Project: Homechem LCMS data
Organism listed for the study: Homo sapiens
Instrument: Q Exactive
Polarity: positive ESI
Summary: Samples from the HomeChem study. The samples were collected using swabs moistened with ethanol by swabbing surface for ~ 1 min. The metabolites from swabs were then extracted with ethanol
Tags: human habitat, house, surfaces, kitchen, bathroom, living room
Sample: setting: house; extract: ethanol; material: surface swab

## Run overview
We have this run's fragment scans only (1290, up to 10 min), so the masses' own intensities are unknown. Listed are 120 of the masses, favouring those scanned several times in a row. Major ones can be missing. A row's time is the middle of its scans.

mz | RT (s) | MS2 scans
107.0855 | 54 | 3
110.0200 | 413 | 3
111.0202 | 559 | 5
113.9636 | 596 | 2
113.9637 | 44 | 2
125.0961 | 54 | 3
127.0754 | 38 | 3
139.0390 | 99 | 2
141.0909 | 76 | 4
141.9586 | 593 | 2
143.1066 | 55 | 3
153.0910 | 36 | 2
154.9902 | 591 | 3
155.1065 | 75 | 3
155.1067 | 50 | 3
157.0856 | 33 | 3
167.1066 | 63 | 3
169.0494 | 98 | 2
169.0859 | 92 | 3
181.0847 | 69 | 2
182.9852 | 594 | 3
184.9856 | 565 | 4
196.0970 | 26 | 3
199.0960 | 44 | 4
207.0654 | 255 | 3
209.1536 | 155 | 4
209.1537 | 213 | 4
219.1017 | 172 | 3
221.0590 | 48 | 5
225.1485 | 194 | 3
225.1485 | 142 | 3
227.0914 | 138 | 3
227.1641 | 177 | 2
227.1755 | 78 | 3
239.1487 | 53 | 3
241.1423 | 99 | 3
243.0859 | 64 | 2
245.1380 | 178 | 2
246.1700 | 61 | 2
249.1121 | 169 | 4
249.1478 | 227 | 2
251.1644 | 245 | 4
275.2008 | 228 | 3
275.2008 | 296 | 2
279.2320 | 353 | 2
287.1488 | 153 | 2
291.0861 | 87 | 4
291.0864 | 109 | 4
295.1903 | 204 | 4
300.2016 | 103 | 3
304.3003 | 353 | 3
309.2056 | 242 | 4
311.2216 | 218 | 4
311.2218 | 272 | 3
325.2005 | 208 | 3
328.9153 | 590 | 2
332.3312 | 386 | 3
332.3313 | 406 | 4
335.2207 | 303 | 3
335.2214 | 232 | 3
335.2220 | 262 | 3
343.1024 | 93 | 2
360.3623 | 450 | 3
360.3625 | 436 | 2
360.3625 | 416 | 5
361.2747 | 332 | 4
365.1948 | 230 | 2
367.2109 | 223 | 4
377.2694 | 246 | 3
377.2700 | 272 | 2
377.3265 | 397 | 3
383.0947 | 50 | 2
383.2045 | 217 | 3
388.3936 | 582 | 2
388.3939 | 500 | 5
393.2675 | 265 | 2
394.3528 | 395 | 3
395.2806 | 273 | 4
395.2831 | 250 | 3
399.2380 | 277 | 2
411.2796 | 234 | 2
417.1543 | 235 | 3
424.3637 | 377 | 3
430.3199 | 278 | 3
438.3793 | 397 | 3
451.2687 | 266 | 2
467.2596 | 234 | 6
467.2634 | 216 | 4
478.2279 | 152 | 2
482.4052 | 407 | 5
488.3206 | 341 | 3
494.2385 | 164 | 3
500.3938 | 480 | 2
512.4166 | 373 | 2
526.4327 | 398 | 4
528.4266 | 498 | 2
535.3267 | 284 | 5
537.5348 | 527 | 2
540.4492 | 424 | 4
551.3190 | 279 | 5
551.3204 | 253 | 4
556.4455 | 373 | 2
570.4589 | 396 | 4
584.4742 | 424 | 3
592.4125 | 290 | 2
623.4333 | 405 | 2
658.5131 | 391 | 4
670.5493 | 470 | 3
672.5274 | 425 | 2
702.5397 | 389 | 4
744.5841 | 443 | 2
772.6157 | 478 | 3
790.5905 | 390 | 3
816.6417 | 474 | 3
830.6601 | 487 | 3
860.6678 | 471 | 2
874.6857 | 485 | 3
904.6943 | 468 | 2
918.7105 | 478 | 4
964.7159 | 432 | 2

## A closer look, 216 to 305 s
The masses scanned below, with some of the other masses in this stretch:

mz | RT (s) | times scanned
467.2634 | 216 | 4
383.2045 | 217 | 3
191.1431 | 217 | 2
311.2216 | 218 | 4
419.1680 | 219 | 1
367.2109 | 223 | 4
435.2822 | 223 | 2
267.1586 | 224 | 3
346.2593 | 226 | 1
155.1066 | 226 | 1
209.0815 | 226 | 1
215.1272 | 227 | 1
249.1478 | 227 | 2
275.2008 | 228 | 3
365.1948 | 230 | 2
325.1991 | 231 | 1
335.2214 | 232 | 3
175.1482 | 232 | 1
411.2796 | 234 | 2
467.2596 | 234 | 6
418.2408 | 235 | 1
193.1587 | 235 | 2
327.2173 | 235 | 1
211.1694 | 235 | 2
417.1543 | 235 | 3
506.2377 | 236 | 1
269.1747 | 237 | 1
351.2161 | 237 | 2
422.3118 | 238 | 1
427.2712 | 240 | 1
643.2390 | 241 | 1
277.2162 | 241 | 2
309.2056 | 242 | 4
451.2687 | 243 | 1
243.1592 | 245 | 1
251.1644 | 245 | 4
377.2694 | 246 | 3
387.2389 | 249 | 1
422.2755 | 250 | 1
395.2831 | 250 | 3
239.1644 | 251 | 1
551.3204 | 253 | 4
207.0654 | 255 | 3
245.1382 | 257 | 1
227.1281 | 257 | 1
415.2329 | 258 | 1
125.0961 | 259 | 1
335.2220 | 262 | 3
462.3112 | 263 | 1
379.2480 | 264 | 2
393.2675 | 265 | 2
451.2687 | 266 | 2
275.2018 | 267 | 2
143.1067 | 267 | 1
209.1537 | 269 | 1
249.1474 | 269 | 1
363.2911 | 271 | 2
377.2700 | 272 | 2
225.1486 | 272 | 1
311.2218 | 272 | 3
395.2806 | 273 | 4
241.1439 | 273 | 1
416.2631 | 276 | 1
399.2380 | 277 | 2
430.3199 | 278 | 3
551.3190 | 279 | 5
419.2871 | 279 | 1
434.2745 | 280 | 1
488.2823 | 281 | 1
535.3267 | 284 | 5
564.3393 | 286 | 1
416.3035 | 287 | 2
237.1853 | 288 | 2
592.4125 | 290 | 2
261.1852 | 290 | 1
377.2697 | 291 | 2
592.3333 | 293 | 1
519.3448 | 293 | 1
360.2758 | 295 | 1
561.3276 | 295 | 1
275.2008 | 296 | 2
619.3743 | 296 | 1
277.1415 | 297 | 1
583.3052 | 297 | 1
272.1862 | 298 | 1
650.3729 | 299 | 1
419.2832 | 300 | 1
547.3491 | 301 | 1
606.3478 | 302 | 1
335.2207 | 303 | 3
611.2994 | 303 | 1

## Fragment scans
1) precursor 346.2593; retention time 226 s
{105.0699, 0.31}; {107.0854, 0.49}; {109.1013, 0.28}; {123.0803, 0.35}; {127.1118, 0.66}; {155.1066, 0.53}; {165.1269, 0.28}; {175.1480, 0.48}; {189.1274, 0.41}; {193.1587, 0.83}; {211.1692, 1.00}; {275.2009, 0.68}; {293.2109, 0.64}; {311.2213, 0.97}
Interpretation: Likely formula C18H32O5 ([M+NH4]+, ion C18H36NO5+).
Annotated peaks: m/z 311.2213 C18H31O4+ (loss of H2O + NH3); m/z 293.2109 C18H29O3+ (loss of 2 H2O + NH3); m/z 275.2009 C18H27O2+; m/z 211.1692 C13H23O2+ (loss of C5H13NO3); m/z 189.1274 C13H17O+; m/z 175.1480 C13H19+; m/z 165.1269 C11H17O+; m/z 155.1066 C9H15O2+ (loss of C9H21NO3); m/z 127.1118 C8H15O+; m/z 123.0803 C8H11O+; m/z 109.1013 C8H13+; m/z 107.0854 C8H11+; m/z 105.0699 C8H9+

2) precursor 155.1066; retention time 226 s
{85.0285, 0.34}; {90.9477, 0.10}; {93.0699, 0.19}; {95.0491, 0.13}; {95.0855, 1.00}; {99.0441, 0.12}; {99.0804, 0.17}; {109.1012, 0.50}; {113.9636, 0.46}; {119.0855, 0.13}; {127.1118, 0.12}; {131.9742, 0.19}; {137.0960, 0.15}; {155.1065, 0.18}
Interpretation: Likely formula C9H14O2 ([M+H]+, ion C9H15O2+).
Annotated peaks: m/z 155.1065 C9H15O2+ precursor; m/z 137.0960 C9H13O+ (loss of H2O); m/z 127.1118 C8H15O+ (loss of CO); m/z 119.0855 C9H11+ (loss of 2 H2O); m/z 109.1012 C8H13+ (loss of CH2O2); m/z 99.0804 C6H11O+ (loss of C3H4O); m/z 99.0441 C5H7O2+ (loss of C4H8); m/z 95.0855 C7H11+ (loss of C2H4O2); m/z 95.0491 C6H7O+ (loss of C3H8O); m/z 93.0699 C7H9+ (loss of C2H6O2); m/z 85.0285 C4H5O2+ (loss of C5H10)
Structure candidates for C9H14O2 [M+H]+, most likely first: 5-pent-1-enyloxolan-2-one, CCCC=CC1CCC(=O)O1, p=0.14; 5-(3-methylbut-1-enyl)oxolan-2-one, CC(C)C=CC1CCC(=O)O1, p=0.04; other, p=0.82

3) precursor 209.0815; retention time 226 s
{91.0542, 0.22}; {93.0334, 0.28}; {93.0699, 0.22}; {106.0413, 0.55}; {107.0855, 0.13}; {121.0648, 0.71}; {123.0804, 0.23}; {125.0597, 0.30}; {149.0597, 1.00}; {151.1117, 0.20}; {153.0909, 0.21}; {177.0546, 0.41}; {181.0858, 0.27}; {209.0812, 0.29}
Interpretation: The ion is C11H13O4+.
Annotated peaks: m/z 209.0812 C11H13O4+ precursor; m/z 181.0858 C10H13O3+ (loss of CO); m/z 177.0546 C10H9O3+ (loss of CH4O); m/z 153.0909 C9H13O2+ (loss of C2O2); m/z 149.0597 C9H9O2+ (loss of C2H4O2); m/z 125.0597 C7H9O2+ (loss of C4H4O2); m/z 123.0804 C8H11O+ (loss of C3H2O3); m/z 121.0648 C8H9O+ (loss of C3H4O3); m/z 107.0855 C8H11+ (loss of C3H2O4); m/z 106.0413 C7H6O+•; m/z 93.0699 C7H9+ (loss of C4H4O4); m/z 93.0334 C6H5O+ (loss of C5H8O3); m/z 91.0542 C7H7+ (loss of C4H6O4)

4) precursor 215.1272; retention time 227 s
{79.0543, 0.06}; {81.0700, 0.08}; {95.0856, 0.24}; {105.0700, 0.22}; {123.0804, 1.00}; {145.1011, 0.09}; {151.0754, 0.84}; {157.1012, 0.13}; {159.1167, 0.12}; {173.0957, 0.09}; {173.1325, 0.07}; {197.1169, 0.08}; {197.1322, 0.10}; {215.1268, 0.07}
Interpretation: Likely formula C11H18O4 ([M+H]+, ion C11H19O4+).
Annotated peaks: m/z 215.1268 C11H19O4+ precursor; m/z 197.1169 C11H17O3+ (loss of H2O); m/z 151.0754 C9H11O2+; m/z 123.0804 C8H11O+ (loss of C3H8O3); m/z 105.0700 C8H9+; m/z 95.0856 C7H11+ (loss of C4H8O4); m/z 81.0700 C6H9+ (loss of C5H10O4); m/z 79.0543 C6H7+ (loss of C5H12O4)

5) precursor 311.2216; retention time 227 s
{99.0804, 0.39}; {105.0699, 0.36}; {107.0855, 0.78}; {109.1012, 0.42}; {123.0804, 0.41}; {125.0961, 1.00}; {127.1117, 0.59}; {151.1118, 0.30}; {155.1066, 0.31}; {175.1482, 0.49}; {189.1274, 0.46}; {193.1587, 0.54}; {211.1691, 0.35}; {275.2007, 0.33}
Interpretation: The ion is C18H31O4+.
Annotated peaks: m/z 275.2007 C18H27O2+ (loss of 2 H2O); m/z 211.1691 C13H23O2+ (loss of C5H8O2); m/z 193.1587 C13H21O+ (loss of C5H10O3); m/z 175.1482 C13H19+ (loss of C5H12O4); m/z 155.1066 C9H15O2+ (loss of C9H16O2); m/z 151.1118 C10H15O+ (loss of C8H16O3); m/z 127.1117 C8H15O+ (loss of C10H16O3); m/z 125.0961 C8H13O+ (loss of C10H18O3); m/z 123.0804 C8H11O+ (loss of C10H20O3); m/z 109.1012 C8H13+; m/z 107.0855 C8H11+; m/z 105.0699 C8H9+; m/z 99.0804 C6H11O+

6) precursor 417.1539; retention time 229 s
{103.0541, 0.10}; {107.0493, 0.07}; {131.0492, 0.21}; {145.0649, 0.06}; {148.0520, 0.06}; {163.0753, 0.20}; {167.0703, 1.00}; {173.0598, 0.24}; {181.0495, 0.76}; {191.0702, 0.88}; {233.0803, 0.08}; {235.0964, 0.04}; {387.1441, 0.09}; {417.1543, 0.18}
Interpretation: The ion is C22H25O8+. Class: Furanoid lignans.
Annotated peaks: m/z 417.1543 C22H25O8+ precursor; m/z 387.1441 C21H23O7+ (loss of CH2O); m/z 235.0964 C13H15O4+ (loss of C9H10O4); m/z 233.0803 C13H13O4+ (loss of C9H12O4); m/z 191.0702 C11H11O3+; m/z 181.0495 C9H9O4+; m/z 173.0598 C11H9O2+; m/z 167.0703 C9H11O3+; m/z 163.0753 C10H11O2+; m/z 145.0649 C10H9O+; m/z 131.0492 C9H7O+; m/z 107.0493 C7H7O+; m/z 103.0541 C8H7+

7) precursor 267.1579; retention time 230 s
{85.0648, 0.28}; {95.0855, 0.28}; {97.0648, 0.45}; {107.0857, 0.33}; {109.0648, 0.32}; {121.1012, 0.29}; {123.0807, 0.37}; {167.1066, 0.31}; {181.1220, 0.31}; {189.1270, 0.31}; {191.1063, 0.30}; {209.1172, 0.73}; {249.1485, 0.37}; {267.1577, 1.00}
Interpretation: The ion is C15H23O4+.
Annotated peaks: m/z 267.1577 C15H23O4+ precursor; m/z 249.1485 C15H21O3+ (loss of H2O); m/z 209.1172 C12H17O3+ (loss of C3H6O); m/z 191.1063 C12H15O2+ (loss of C3H8O2); m/z 189.1270 C13H17O+ (loss of C2H6O3); m/z 181.1220 C11H17O2+ (loss of C4H6O2); m/z 167.1066 C10H15O2+ (loss of C5H8O2); m/z 123.0807 C8H11O+ (loss of C7H12O3); m/z 121.1012 C9H13+ (loss of C6H10O4); m/z 109.0648 C7H9O+ (loss of C8H14O3); m/z 107.0857 C8H11+ (loss of C7H12O4); m/z 97.0648 C6H9O+ (loss of C9H14O3); m/z 95.0855 C7H11+ (loss of C8H12O4); m/z 85.0648 C5H9O+ (loss of C10H14O3)

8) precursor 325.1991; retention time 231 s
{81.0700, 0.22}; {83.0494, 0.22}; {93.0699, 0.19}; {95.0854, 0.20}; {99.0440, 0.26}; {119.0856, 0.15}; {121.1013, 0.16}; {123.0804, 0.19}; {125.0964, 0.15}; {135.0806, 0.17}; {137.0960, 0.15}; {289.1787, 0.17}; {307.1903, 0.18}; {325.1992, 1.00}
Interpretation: The ion is C18H29O5+.
Annotated peaks: m/z 325.1992 C18H29O5+ precursor; m/z 307.1903 C18H27O4+ (loss of H2O); m/z 289.1787 C18H25O3+ (loss of 2 H2O); m/z 137.0960 C9H13O+ (loss of C9H16O4); m/z 135.0806 C9H11O+ (loss of C9H18O4); m/z 125.0964 C8H13O+; m/z 123.0804 C8H11O+; m/z 121.1013 C9H13+; m/z 119.0856 C9H11+; m/z 99.0440 C5H7O2+; m/z 95.0854 C7H11+; m/z 93.0699 C7H9+; m/z 83.0494 C5H7O+; m/z 81.0700 C6H9+

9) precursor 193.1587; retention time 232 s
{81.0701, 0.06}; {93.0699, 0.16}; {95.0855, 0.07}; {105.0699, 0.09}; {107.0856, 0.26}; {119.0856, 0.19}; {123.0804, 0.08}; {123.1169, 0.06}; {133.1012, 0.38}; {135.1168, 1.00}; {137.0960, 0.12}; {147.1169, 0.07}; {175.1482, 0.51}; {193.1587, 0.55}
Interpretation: Likely formula C13H20O ([M+H]+, ion C13H21O+).
Annotated peaks: m/z 193.1587 C13H21O+ precursor; m/z 175.1482 C13H19+ (loss of H2O); m/z 147.1169 C11H15+ (loss of C2H6O); m/z 137.0960 C9H13O+ (loss of C4H8); m/z 135.1168 C10H15+ (loss of C3H6O); m/z 133.1012 C10H13+ (loss of C3H8O); m/z 123.1169 C9H15+ (loss of C4H6O); m/z 123.0804 C8H11O+ (loss of C5H10); m/z 119.0856 C9H11+ (loss of C4H10O); m/z 107.0856 C8H11+ (loss of C5H10O); m/z 105.0699 C8H9+ (loss of C5H12O); m/z 95.0855 C7H11+ (loss of C6H10O); m/z 93.0699 C7H9+ (loss of C6H12O); m/z 81.0701 C6H9+ (loss of C7H12O)
Structure candidates for C13H20O [M+H]+, most likely first: Ionone, CC(=O)C=CC1C(C)=CCCC1(C)C, p=0.10; 1-(3-methyl-6-prop-1-en-2-ylcyclohex-2-en-1-yl)propan-2-one, C=C(C)C1CCC(C)=CC1CC(C)=O, p=0.05; pseudoionone, CC(=O)C=CC=C(C)CCC=C(C)C, p=0.04; other, p=0.81

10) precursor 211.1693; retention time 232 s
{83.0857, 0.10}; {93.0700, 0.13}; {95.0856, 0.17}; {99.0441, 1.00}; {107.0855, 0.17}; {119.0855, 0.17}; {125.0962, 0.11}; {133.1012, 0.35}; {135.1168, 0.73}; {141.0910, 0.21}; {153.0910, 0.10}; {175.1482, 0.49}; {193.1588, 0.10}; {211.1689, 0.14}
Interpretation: The ion is C13H23O2+.
Annotated peaks: m/z 211.1689 C13H23O2+ precursor; m/z 193.1588 C13H21O+ (loss of H2O); m/z 175.1482 C13H19+ (loss of 2 H2O); m/z 153.0910 C9H13O2+ (loss of C4H10); m/z 141.0910 C8H13O2+ (loss of C5H10); m/z 135.1168 C10H15+ (loss of C3H8O2); m/z 133.1012 C10H13+; m/z 125.0962 C8H13O+ (loss of C5H10O); m/z 107.0855 C8H11+ (loss of C5H12O2); m/z 99.0441 C5H7O2+ (loss of C8H16); m/z 95.0856 C7H11+ (loss of C6H12O2); m/z 93.0700 C7H9+ (loss of C6H14O2); m/z 83.0857 C6H11+ (loss of C7H12O2)

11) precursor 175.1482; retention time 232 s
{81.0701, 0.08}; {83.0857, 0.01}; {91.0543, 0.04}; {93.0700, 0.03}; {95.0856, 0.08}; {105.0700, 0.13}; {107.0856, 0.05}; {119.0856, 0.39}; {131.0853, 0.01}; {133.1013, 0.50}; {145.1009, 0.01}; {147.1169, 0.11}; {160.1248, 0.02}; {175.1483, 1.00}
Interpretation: Appears at about the same time as scan 9, and together they fit one molecule, C13H20O, as [M+H]+ there and [M+H-H2O]+ here. So this ion is probably C13H19+.
Annotated peaks: m/z 175.1483 C13H19+ precursor; m/z 147.1169 C11H15+ (loss of C2H4); m/z 133.1013 C10H13+ (loss of C3H6); m/z 119.0856 C9H11+ (loss of C4H8); m/z 107.0856 C8H11+ (loss of C5H8); m/z 105.0700 C8H9+ (loss of C5H10); m/z 95.0856 C7H11+ (loss of C6H8); m/z 93.0700 C7H9+ (loss of C6H10); m/z 91.0543 C7H7+ (loss of C6H12); m/z 81.0701 C6H9+ (loss of C7H10)

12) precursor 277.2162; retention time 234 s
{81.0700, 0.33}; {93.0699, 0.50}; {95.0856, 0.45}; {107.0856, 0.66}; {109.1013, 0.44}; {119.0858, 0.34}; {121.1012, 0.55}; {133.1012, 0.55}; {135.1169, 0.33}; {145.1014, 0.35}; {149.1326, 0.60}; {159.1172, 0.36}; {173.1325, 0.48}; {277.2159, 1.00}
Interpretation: The ion is C18H29O2+.
Annotated peaks: m/z 277.2159 C18H29O2+ precursor; m/z 173.1325 C13H17+ (loss of C5H12O2); m/z 159.1172 C12H15+ (loss of C6H14O2); m/z 149.1326 C11H17+ (loss of C7H12O2); m/z 145.1014 C11H13+ (loss of C7H16O2); m/z 135.1169 C10H15+ (loss of C8H14O2); m/z 133.1012 C10H13+ (loss of C8H16O2); m/z 121.1012 C9H13+ (loss of C9H16O2); m/z 119.0858 C9H11+ (loss of C9H18O2); m/z 109.1013 C8H13+ (loss of C10H16O2); m/z 107.0856 C8H11+ (loss of C10H18O2); m/z 95.0856 C7H11+ (loss of C11H18O2); m/z 93.0699 C7H9+ (loss of C11H20O2); m/z 81.0700 C6H9+ (loss of C12H20O2)

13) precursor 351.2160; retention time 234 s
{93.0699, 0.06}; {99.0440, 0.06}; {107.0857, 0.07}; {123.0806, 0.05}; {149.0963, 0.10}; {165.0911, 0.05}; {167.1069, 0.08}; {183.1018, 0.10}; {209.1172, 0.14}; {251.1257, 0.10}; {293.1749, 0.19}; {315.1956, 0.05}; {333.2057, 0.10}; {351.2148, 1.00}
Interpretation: The ion is C20H31O5+.
Annotated peaks: m/z 351.2148 C20H31O5+ precursor; m/z 333.2057 C20H29O4+ (loss of H2O); m/z 315.1956 C20H27O3+ (loss of 2 H2O); m/z 293.1749 C17H25O4+ (loss of C3H6O); m/z 209.1172 C12H17O3+ (loss of C8H14O2); m/z 183.1018 C10H15O3+ (loss of C10H16O2); m/z 167.1069 C10H15O2+ (loss of C10H16O3); m/z 165.0911 C10H13O2+ (loss of C10H18O3); m/z 149.0963 C10H13O+; m/z 123.0806 C8H11O+; m/z 107.0857 C8H11+; m/z 99.0440 C5H7O2+; m/z 93.0699 C7H9+

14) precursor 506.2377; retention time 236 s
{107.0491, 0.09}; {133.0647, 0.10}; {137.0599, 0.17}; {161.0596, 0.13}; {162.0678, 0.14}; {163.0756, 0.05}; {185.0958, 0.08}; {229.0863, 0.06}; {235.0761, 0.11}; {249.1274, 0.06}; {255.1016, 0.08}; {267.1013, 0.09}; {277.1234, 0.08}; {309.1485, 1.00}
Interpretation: Likely formula C26H32O9 ([M+NH4]+, ion C26H36NO9+).
Annotated peaks: m/z 309.1485 C20H21O3+ (loss of C6H15NO6); m/z 277.1234 C19H17O2+; m/z 267.1013 C17H15O3+; m/z 255.1016 C16H15O3+; m/z 249.1274 C18H17O+; m/z 235.0761 C16H11O2+; m/z 229.0863 C14H13O3+; m/z 185.0958 C13H13O+; m/z 163.0756 C10H11O2+; m/z 162.0678 C10H10O2+•; m/z 161.0596 C10H9O2+; m/z 137.0599 C8H9O2+; m/z 133.0647 C9H9O+; m/z 107.0491 C7H7O+

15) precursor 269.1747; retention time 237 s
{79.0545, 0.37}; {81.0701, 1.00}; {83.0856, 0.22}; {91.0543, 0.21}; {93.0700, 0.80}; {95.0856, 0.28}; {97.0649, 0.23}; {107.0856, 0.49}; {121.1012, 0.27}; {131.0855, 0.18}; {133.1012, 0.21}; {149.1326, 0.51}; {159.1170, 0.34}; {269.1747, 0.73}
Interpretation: The ion is C15H25O4+.
Annotated peaks: m/z 269.1747 C15H25O4+ precursor; m/z 159.1170 C12H15+; m/z 149.1326 C11H17+ (loss of C4H8O4); m/z 133.1012 C10H13+ (loss of C5H12O4); m/z 131.0855 C10H11+; m/z 121.1012 C9H13+ (loss of C6H12O4); m/z 107.0856 C8H11+ (loss of C7H14O4); m/z 97.0649 C6H9O+ (loss of C9H16O3); m/z 95.0856 C7H11+ (loss of C8H14O4); m/z 93.0700 C7H9+ (loss of C8H16O4); m/z 91.0543 C7H7+ (loss of C8H18O4); m/z 83.0856 C6H11+ (loss of C9H14O4); m/z 81.0701 C6H9+ (loss of C9H16O4); m/z 79.0545 C6H7+ (loss of C9H18O4)

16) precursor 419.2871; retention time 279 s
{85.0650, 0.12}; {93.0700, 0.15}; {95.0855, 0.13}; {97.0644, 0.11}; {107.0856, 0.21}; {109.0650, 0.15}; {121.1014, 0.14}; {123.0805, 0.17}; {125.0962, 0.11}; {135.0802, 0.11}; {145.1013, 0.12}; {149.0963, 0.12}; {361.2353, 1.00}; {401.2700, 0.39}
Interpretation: Low-mass fragments fit 149.0963 C10H13O+, 145.1013 C11H13+, 125.0962 C8H13O+, 123.0805 C8H11O+, 121.1014 C9H13+, 109.0650 C7H9O+, 107.0856 C8H11+, 95.0855 C7H11+, 93.0700 C7H9+, 85.0650 C5H9O+. No formula scored well. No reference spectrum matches.

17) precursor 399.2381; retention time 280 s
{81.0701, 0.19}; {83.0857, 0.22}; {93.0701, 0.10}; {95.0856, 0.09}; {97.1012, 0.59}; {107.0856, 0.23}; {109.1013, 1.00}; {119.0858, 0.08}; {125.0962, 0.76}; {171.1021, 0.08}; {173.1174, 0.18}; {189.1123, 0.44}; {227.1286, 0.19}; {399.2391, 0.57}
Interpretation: Likely formula C21H34O7 ([M+H]+, ion C21H35O7+).
Annotated peaks: m/z 399.2391 C21H35O7+ precursor; m/z 227.1286 C12H19O4+ (loss of C9H16O3); m/z 189.1123 C9H17O4+; m/z 173.1174 C9H17O3+; m/z 171.1021 C9H15O3+; m/z 125.0962 C8H13O+; m/z 119.0858 C9H11+; m/z 109.1013 C8H13+; m/z 107.0856 C8H11+; m/z 97.1012 C7H13+; m/z 95.0856 C7H11+; m/z 93.0701 C7H9+; m/z 83.0857 C6H11+; m/z 81.0701 C6H9+

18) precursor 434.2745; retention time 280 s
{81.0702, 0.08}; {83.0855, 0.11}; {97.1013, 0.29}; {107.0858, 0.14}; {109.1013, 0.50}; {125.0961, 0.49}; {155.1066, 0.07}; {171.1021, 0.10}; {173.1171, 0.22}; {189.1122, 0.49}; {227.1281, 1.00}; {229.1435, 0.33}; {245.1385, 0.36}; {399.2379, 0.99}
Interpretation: Likely formula C21H36O8 ([M+NH4]+, ion C21H40NO8+).
Annotated peaks: m/z 399.2379 C21H35O7+ (loss of H2O + NH3); m/z 245.1385 C12H21O5+ (loss of C9H19NO3); m/z 229.1435 C12H21O4+; m/z 227.1281 C12H19O4+; m/z 189.1122 C9H17O4+; m/z 173.1171 C9H17O3+; m/z 171.1021 C9H15O3+; m/z 155.1066 C9H15O2+; m/z 125.0961 C8H13O+; m/z 109.1013 C8H13+; m/z 107.0858 C8H11+; m/z 97.1013 C7H13+; m/z 83.0855 C6H11+; m/z 81.0702 C6H9+

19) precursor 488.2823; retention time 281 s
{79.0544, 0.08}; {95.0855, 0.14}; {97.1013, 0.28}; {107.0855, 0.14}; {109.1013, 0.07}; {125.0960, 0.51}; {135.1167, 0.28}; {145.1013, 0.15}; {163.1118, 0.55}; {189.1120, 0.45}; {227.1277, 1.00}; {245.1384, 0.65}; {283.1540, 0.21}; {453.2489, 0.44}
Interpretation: Low-mass fragments fit 163.1118 C11H15O+, 145.1013 C11H13+, 135.1167 C10H15+, 125.0960 C8H13O+, 109.1013 C8H13+, 107.0855 C8H11+, 97.1013 C7H13+, 95.0855 C7H11+, 79.0544 C6H7+. No formula scored well. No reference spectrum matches.

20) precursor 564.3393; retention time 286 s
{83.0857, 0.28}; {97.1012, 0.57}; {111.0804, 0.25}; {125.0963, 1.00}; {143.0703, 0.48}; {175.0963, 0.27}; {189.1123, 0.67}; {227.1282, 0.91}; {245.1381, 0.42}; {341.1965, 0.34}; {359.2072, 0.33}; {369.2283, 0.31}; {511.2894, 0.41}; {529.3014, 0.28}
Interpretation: Ion formula probably C27H50NO11+.
Annotated peaks: m/z 529.3014 C27H45O10+ (loss of H2O + NH3); m/z 511.2894 C27H43O9+ (loss of 2 H2O + NH3); m/z 369.2283 C20H33O6+ (loss of C7H17NO5); m/z 359.2072 C18H31O7+; m/z 341.1965 C18H29O6+; m/z 245.1381 C12H21O5+; m/z 227.1282 C12H19O4+; m/z 189.1123 C9H17O4+; m/z 175.0963 C8H15O4+; m/z 143.0703 C7H11O3+; m/z 125.0963 C8H13O+; m/z 111.0804 C7H11O+; m/z 97.1012 C7H13+; m/z 83.0857 C6H11+

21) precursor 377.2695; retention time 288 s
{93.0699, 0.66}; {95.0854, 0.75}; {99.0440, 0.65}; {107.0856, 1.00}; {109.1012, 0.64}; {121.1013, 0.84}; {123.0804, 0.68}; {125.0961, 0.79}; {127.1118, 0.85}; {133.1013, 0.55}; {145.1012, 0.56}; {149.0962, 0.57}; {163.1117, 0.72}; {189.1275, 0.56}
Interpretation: Ion formula probably C23H37O4+. A better scan would help confirm this.
Annotated peaks: m/z 189.1275 C13H17O+ (loss of C10H20O3); m/z 163.1117 C11H15O+; m/z 149.0962 C10H13O+; m/z 145.1012 C11H13+; m/z 133.1013 C10H13+; m/z 127.1118 C8H15O+; m/z 125.0961 C8H13O+; m/z 123.0804 C8H11O+; m/z 121.1013 C9H13+; m/z 109.1012 C8H13+; m/z 107.0856 C8H11+; m/z 99.0440 C5H7O2+; m/z 95.0854 C7H11+; m/z 93.0699 C7H9+

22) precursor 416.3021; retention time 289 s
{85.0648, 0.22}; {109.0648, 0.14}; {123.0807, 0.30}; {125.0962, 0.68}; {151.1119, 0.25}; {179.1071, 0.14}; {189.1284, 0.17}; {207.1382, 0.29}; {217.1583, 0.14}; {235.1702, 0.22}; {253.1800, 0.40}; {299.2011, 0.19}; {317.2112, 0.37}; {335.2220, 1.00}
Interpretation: Low-mass fragments fit 151.1119 C10H15O+, 125.0962 C8H13O+, 123.0807 C8H11O+, 109.0648 C7H9O+, 85.0648 C5H9O+. Tentative formulas, best first: C22H42NO6+ 0.31. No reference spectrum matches.

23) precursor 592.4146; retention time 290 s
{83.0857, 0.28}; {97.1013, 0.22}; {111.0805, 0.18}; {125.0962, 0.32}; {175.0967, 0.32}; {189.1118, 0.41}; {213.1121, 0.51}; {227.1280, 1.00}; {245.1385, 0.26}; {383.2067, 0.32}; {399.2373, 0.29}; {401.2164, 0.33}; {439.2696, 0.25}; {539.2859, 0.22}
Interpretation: Low-mass fragments fit 125.0962 C8H13O+, 111.0805 C7H11O+, 97.1013 C7H13+, 83.0857 C6H11+. No formula scored well. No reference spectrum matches.

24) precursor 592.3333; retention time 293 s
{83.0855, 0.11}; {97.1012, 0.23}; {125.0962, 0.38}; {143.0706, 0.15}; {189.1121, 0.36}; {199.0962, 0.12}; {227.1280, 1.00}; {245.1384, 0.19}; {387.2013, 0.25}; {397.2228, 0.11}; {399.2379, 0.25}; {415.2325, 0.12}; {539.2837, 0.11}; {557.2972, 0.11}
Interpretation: Ion formula probably C28H50NO12+.
Annotated peaks: m/z 557.2972 C28H45O11+ (loss of H2O + NH3); m/z 539.2837 C28H43O10+ (loss of 2 H2O + NH3); m/z 415.2325 C21H35O8+ (loss of C7H15NO4); m/z 399.2379 C21H35O7+ (loss of C7H15NO5); m/z 397.2228 C21H33O7+ (loss of C7H17NO5); m/z 387.2013 C19H31O8+; m/z 245.1384 C12H21O5+; m/z 227.1280 C12H19O4+; m/z 199.0962 C10H15O4+; m/z 189.1121 C9H17O4+; m/z 143.0706 C7H11O3+; m/z 125.0962 C8H13O+; m/z 97.1012 C7H13+; m/z 83.0855 C6H11+

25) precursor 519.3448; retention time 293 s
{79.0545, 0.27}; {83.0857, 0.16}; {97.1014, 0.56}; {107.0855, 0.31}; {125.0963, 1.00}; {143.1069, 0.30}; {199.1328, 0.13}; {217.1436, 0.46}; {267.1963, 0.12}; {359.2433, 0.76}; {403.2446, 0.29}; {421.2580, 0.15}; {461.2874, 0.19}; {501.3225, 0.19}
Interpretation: Low-mass fragments fit 143.1069 C8H15O2+, 125.0963 C8H13O+, 107.0855 C8H11+, 97.1014 C7H13+, 83.0857 C6H11+, 79.0545 C6H7+. No formula scored well. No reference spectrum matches.

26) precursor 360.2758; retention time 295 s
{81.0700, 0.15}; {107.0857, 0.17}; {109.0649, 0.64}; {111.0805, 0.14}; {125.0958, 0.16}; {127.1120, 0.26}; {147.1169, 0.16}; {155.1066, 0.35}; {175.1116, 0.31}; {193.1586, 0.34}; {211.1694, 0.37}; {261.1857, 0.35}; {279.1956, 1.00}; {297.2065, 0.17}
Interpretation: Low-mass fragments fit 155.1066 C9H15O2+, 147.1169 C11H15+, 127.1120 C8H15O+, 111.0805 C7H11O+, 109.0649 C7H9O+, 107.0857 C8H11+, 81.0700 C6H9+. Tentative formulas, best first: C19H38NO5+ 0.48. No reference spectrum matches.

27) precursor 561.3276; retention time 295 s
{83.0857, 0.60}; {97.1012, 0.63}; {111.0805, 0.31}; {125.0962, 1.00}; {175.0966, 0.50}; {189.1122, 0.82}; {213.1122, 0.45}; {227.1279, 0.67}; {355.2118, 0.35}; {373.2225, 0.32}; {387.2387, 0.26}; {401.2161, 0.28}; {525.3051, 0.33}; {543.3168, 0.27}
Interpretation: Ion formula probably C28H49O11+.
Annotated peaks: m/z 543.3168 C28H47O10+ (loss of H2O); m/z 525.3051 C28H45O9+ (loss of 2 H2O); m/z 401.2161 C20H33O8+ (loss of C8H16O3); m/z 387.2387 C20H35O7+ (loss of C8H14O4); m/z 373.2225 C19H33O7+ (loss of C9H16O4); m/z 355.2118 C19H31O6+; m/z 227.1279 C12H19O4+; m/z 213.1122 C11H17O4+; m/z 189.1122 C9H17O4+; m/z 175.0966 C8H15O4+; m/z 125.0962 C8H13O+; m/z 111.0805 C7H11O+; m/z 97.1012 C7H13+; m/z 83.0857 C6H11+

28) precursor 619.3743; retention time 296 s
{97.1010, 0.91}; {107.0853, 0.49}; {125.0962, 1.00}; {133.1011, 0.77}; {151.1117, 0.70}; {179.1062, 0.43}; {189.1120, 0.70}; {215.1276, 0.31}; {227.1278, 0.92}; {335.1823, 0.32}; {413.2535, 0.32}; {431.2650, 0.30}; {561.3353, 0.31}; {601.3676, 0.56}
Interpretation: [M+H]+ of C28H58O12S; a weak lead is CCCCCCCCCCCCOCCOCCOCCOCCOCCOCCOCCOCCOS(=O)(=O)O or something close to it. A better scan would help confirm this.
Annotated peaks: m/z 335.1823 C23H27S+; m/z 227.1278 C12H19O4+; m/z 215.1276 C11H19O4+; m/z 189.1120 C9H17O4+; m/z 179.1062 C11H15O2+; m/z 151.1117 C10H15O+; m/z 133.1011 C10H13+; m/z 125.0962 C8H13O+; m/z 107.0853 C8H11+; m/z 97.1010 C7H13+

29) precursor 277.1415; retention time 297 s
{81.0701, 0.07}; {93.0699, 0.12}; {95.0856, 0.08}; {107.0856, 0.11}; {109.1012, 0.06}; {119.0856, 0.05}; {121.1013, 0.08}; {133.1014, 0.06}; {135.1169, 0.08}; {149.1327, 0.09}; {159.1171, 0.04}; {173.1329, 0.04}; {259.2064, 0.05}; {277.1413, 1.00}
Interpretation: Likely formula C14H22O4 ([M+Na]+, ion C14H22NaO4+). A better scan would help confirm this.
Annotated peaks: m/z 277.1413 C14H22NaO4+ precursor; m/z 173.1329 C13H17+; m/z 159.1171 C12H15+; m/z 149.1327 C11H17+ (loss of C3H5NaO4); m/z 135.1169 C10H15+ (loss of C4H7NaO4); m/z 133.1014 C10H13+ (loss of C4H9NaO4); m/z 121.1013 C9H13+ (loss of C5H9NaO4); m/z 119.0856 C9H11+ (loss of C5H11NaO4); m/z 109.1012 C8H13+ (loss of C6H9NaO4); m/z 107.0856 C8H11+ (loss of C6H11NaO4); m/z 95.0856 C7H11+ (loss of C7H11NaO4); m/z 93.0699 C7H9+ (loss of C7H13NaO4); m/z 81.0701 C6H9+ (loss of C8H13NaO4)

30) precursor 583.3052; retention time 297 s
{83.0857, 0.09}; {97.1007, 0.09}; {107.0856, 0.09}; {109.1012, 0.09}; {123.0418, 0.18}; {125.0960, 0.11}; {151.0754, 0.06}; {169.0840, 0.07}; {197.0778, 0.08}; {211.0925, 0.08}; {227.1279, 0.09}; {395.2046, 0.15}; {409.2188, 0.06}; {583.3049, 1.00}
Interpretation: Low-mass fragments fit 125.0960 C8H13O+, 109.1012 C8H13+, 107.0856 C8H11+, 97.1007 C7H13+, 83.0857 C6H11+. No formula scored well. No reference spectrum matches.

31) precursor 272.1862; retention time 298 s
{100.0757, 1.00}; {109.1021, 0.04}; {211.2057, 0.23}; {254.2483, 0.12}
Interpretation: Comes out with scan 29, and the two masses fit one molecule, C14H22O4, as [M+Na]+ there and [M+NH4]+ here. The ion is then C14H26NO4+.
Annotated peaks: m/z 109.1021 C8H13+ (loss of C6H13NO4); m/z 100.0757 C5H10NO+ (loss of C9H16O3)

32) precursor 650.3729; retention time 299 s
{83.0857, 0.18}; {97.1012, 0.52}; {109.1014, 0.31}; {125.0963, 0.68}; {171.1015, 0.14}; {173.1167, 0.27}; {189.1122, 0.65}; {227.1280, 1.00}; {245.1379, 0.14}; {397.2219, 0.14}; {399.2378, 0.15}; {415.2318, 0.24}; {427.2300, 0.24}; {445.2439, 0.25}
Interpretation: Ion formula probably C31H56NO13+.
Annotated peaks: m/z 445.2439 C22H37O9+; m/z 415.2318 C21H35O8+; m/z 399.2378 C21H35O7+; m/z 397.2219 C21H33O7+; m/z 245.1379 C12H21O5+; m/z 227.1280 C12H19O4+; m/z 189.1122 C9H17O4+; m/z 173.1167 C9H17O3+; m/z 171.1015 C9H15O3+; m/z 125.0963 C8H13O+; m/z 109.1014 C8H13+; m/z 97.1012 C7H13+; m/z 83.0857 C6H11+

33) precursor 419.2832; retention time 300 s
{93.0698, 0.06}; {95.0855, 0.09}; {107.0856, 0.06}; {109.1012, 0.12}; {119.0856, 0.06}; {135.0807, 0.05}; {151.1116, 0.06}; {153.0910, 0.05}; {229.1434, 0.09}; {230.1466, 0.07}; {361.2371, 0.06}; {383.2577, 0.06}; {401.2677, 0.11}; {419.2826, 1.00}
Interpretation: Ion formula probably C21H40NO7+. The selected precursor is its M+1 isotope peak.

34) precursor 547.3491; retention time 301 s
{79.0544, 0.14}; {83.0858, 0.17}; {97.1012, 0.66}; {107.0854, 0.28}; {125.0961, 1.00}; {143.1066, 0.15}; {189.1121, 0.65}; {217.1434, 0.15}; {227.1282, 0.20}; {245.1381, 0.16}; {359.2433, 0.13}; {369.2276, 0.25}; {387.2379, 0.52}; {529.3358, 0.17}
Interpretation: Likely formula C28H50O10 ([M+H]+, ion C28H51O10+).
Annotated peaks: m/z 529.3358 C28H49O9+ (loss of H2O); m/z 387.2379 C20H35O7+ (loss of C8H16O3); m/z 369.2276 C20H33O6+ (loss of C8H18O4); m/z 359.2433 C19H35O6+ (loss of C9H16O4); m/z 245.1381 C12H21O5+; m/z 227.1282 C12H19O4+; m/z 217.1434 C11H21O4+; m/z 189.1121 C9H17O4+; m/z 143.1066 C8H15O2+; m/z 125.0961 C8H13O+; m/z 107.0854 C8H11+; m/z 97.1012 C7H13+; m/z 83.0858 C6H11+; m/z 79.0544 C6H7+

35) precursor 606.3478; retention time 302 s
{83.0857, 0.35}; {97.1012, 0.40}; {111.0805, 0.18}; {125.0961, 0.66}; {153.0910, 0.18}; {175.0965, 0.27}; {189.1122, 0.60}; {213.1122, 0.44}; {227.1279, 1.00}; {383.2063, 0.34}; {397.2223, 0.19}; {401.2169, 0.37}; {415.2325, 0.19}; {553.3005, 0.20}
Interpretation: Ion formula probably C29H52NO12+.
Annotated peaks: m/z 553.3005 C29H45O10+ (loss of 2 H2O + NH3); m/z 415.2325 C21H35O8+ (loss of C8H17NO4); m/z 401.2169 C20H33O8+; m/z 397.2223 C21H33O7+; m/z 383.2063 C20H31O7+; m/z 227.1279 C12H19O4+; m/z 213.1122 C11H17O4+; m/z 189.1122 C9H17O4+; m/z 175.0965 C8H15O4+; m/z 153.0910 C9H13O2+; m/z 125.0961 C8H13O+; m/z 111.0805 C7H11O+; m/z 97.1012 C7H13+; m/z 83.0857 C6H11+

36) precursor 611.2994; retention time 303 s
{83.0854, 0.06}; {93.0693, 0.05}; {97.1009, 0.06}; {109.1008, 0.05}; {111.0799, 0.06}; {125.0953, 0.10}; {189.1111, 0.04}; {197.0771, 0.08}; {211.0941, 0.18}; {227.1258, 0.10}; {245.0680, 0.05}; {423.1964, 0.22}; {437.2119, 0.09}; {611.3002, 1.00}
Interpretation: Low-mass fragments fit 109.1008 C8H13+, 97.1009 C7H13+, 93.0693 C7H9+, 83.0854 C6H11+. No formula scored well. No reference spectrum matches.

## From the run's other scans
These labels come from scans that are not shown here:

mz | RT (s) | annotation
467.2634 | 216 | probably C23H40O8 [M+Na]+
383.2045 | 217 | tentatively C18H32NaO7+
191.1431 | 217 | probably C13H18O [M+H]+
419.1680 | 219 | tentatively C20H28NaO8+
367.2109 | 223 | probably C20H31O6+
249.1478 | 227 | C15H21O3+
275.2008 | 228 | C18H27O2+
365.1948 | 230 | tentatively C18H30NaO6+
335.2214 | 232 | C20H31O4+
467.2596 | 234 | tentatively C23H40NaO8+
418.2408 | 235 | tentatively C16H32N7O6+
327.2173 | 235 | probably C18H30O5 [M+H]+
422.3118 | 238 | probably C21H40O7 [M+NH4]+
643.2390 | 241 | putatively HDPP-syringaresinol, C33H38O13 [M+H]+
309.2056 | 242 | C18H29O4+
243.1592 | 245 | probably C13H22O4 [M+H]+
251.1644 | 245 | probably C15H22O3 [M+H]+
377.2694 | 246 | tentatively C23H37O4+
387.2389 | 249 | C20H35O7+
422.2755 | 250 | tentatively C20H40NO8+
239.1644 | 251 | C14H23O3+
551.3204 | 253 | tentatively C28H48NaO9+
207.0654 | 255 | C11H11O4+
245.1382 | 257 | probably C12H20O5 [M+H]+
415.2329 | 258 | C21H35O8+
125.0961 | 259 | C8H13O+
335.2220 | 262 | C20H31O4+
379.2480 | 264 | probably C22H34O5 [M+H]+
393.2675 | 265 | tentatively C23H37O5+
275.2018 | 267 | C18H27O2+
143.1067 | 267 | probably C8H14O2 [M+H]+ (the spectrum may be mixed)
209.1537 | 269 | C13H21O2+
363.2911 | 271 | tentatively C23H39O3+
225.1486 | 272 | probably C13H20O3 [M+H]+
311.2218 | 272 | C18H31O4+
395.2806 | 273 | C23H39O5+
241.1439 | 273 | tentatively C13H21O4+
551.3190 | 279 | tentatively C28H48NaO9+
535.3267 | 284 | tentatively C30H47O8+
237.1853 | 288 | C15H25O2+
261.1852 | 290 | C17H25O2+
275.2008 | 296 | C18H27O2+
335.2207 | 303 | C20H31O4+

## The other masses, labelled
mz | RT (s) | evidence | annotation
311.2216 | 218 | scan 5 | C18H31O4+
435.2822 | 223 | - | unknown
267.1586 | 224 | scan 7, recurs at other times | C15H23O4+ (perhaps background, or a peak's tail)
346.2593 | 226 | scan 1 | probably C18H32O5 [M+NH4]+
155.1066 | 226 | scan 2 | probably C9H14O2 [M+H]+
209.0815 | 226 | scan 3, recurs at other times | C11H13O4+ (perhaps background, or a peak's tail)
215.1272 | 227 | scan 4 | probably C11H18O4 [M+H]+
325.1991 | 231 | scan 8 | C18H29O5+
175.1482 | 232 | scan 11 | C13H19+
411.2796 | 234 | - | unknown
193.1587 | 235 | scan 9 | probably C13H20O [M+H]+
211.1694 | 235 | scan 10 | C13H23O2+
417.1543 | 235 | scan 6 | C22H25O8+
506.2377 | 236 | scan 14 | probably C26H32O9 [M+NH4]+
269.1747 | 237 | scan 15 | C15H25O4+
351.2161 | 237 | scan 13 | C20H31O5+
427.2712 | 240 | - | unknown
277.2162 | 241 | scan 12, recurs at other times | C18H29O2+ (perhaps background, or a peak's tail)
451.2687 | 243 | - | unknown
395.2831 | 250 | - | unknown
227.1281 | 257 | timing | probably [M+H-H2O]+ of the molecule that gives 245.1382 (C12H20O5)
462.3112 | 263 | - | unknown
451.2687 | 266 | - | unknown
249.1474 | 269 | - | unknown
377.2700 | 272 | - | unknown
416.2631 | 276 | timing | probably [M+NH4]+ of the molecule that gives 399.2380 (C21H34O7)
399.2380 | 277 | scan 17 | probably C21H34O7 [M+H]+
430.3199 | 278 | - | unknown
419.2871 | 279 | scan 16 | unknown
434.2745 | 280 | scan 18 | probably C21H36O8 [M+NH4]+
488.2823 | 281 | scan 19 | unknown
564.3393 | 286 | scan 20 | tentatively C27H50NO11+
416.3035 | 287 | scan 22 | unknown
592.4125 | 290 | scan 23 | unknown
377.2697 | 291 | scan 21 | tentatively C23H37O4+
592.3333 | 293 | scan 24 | tentatively C28H50NO12+
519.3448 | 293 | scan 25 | unknown
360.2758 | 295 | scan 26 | unknown
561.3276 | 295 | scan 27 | tentatively C28H49O11+
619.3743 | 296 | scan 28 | tentatively CCCCCCCCCCCCOCCOCCOCCOCCOCCOCCOCCOCCOS(=O)(=O)O or an isomer, C28H58O12S [M+H]+, usually a lab contaminant
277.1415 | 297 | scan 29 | probably C14H22O4 [M+Na]+
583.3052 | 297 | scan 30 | unknown
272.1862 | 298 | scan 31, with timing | probably [M+NH4]+ of the molecule that gives 277.1415 (C14H22O4)
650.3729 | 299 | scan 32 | tentatively C31H56NO13+
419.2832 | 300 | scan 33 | perhaps an isotope peak of C21H40NO7+
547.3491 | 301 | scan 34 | probably C28H50O10 [M+H]+
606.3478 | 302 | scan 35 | tentatively C29H52NO12+
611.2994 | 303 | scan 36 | unknown

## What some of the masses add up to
- At 257 s, 2 masses probably come from one molecule, C12H20O5: 245.1382 [M+H]+ and 227.1281 [M+H-H2O]+.
- At 277 s, 2 masses probably come from one molecule, C21H34O7: 399.2380 [M+H]+ and 416.2631 [M+NH4]+.
- At 297 s, 2 masses probably come from one molecule, C14H22O4: 277.1415 [M+Na]+ and 272.1862 [M+NH4]+.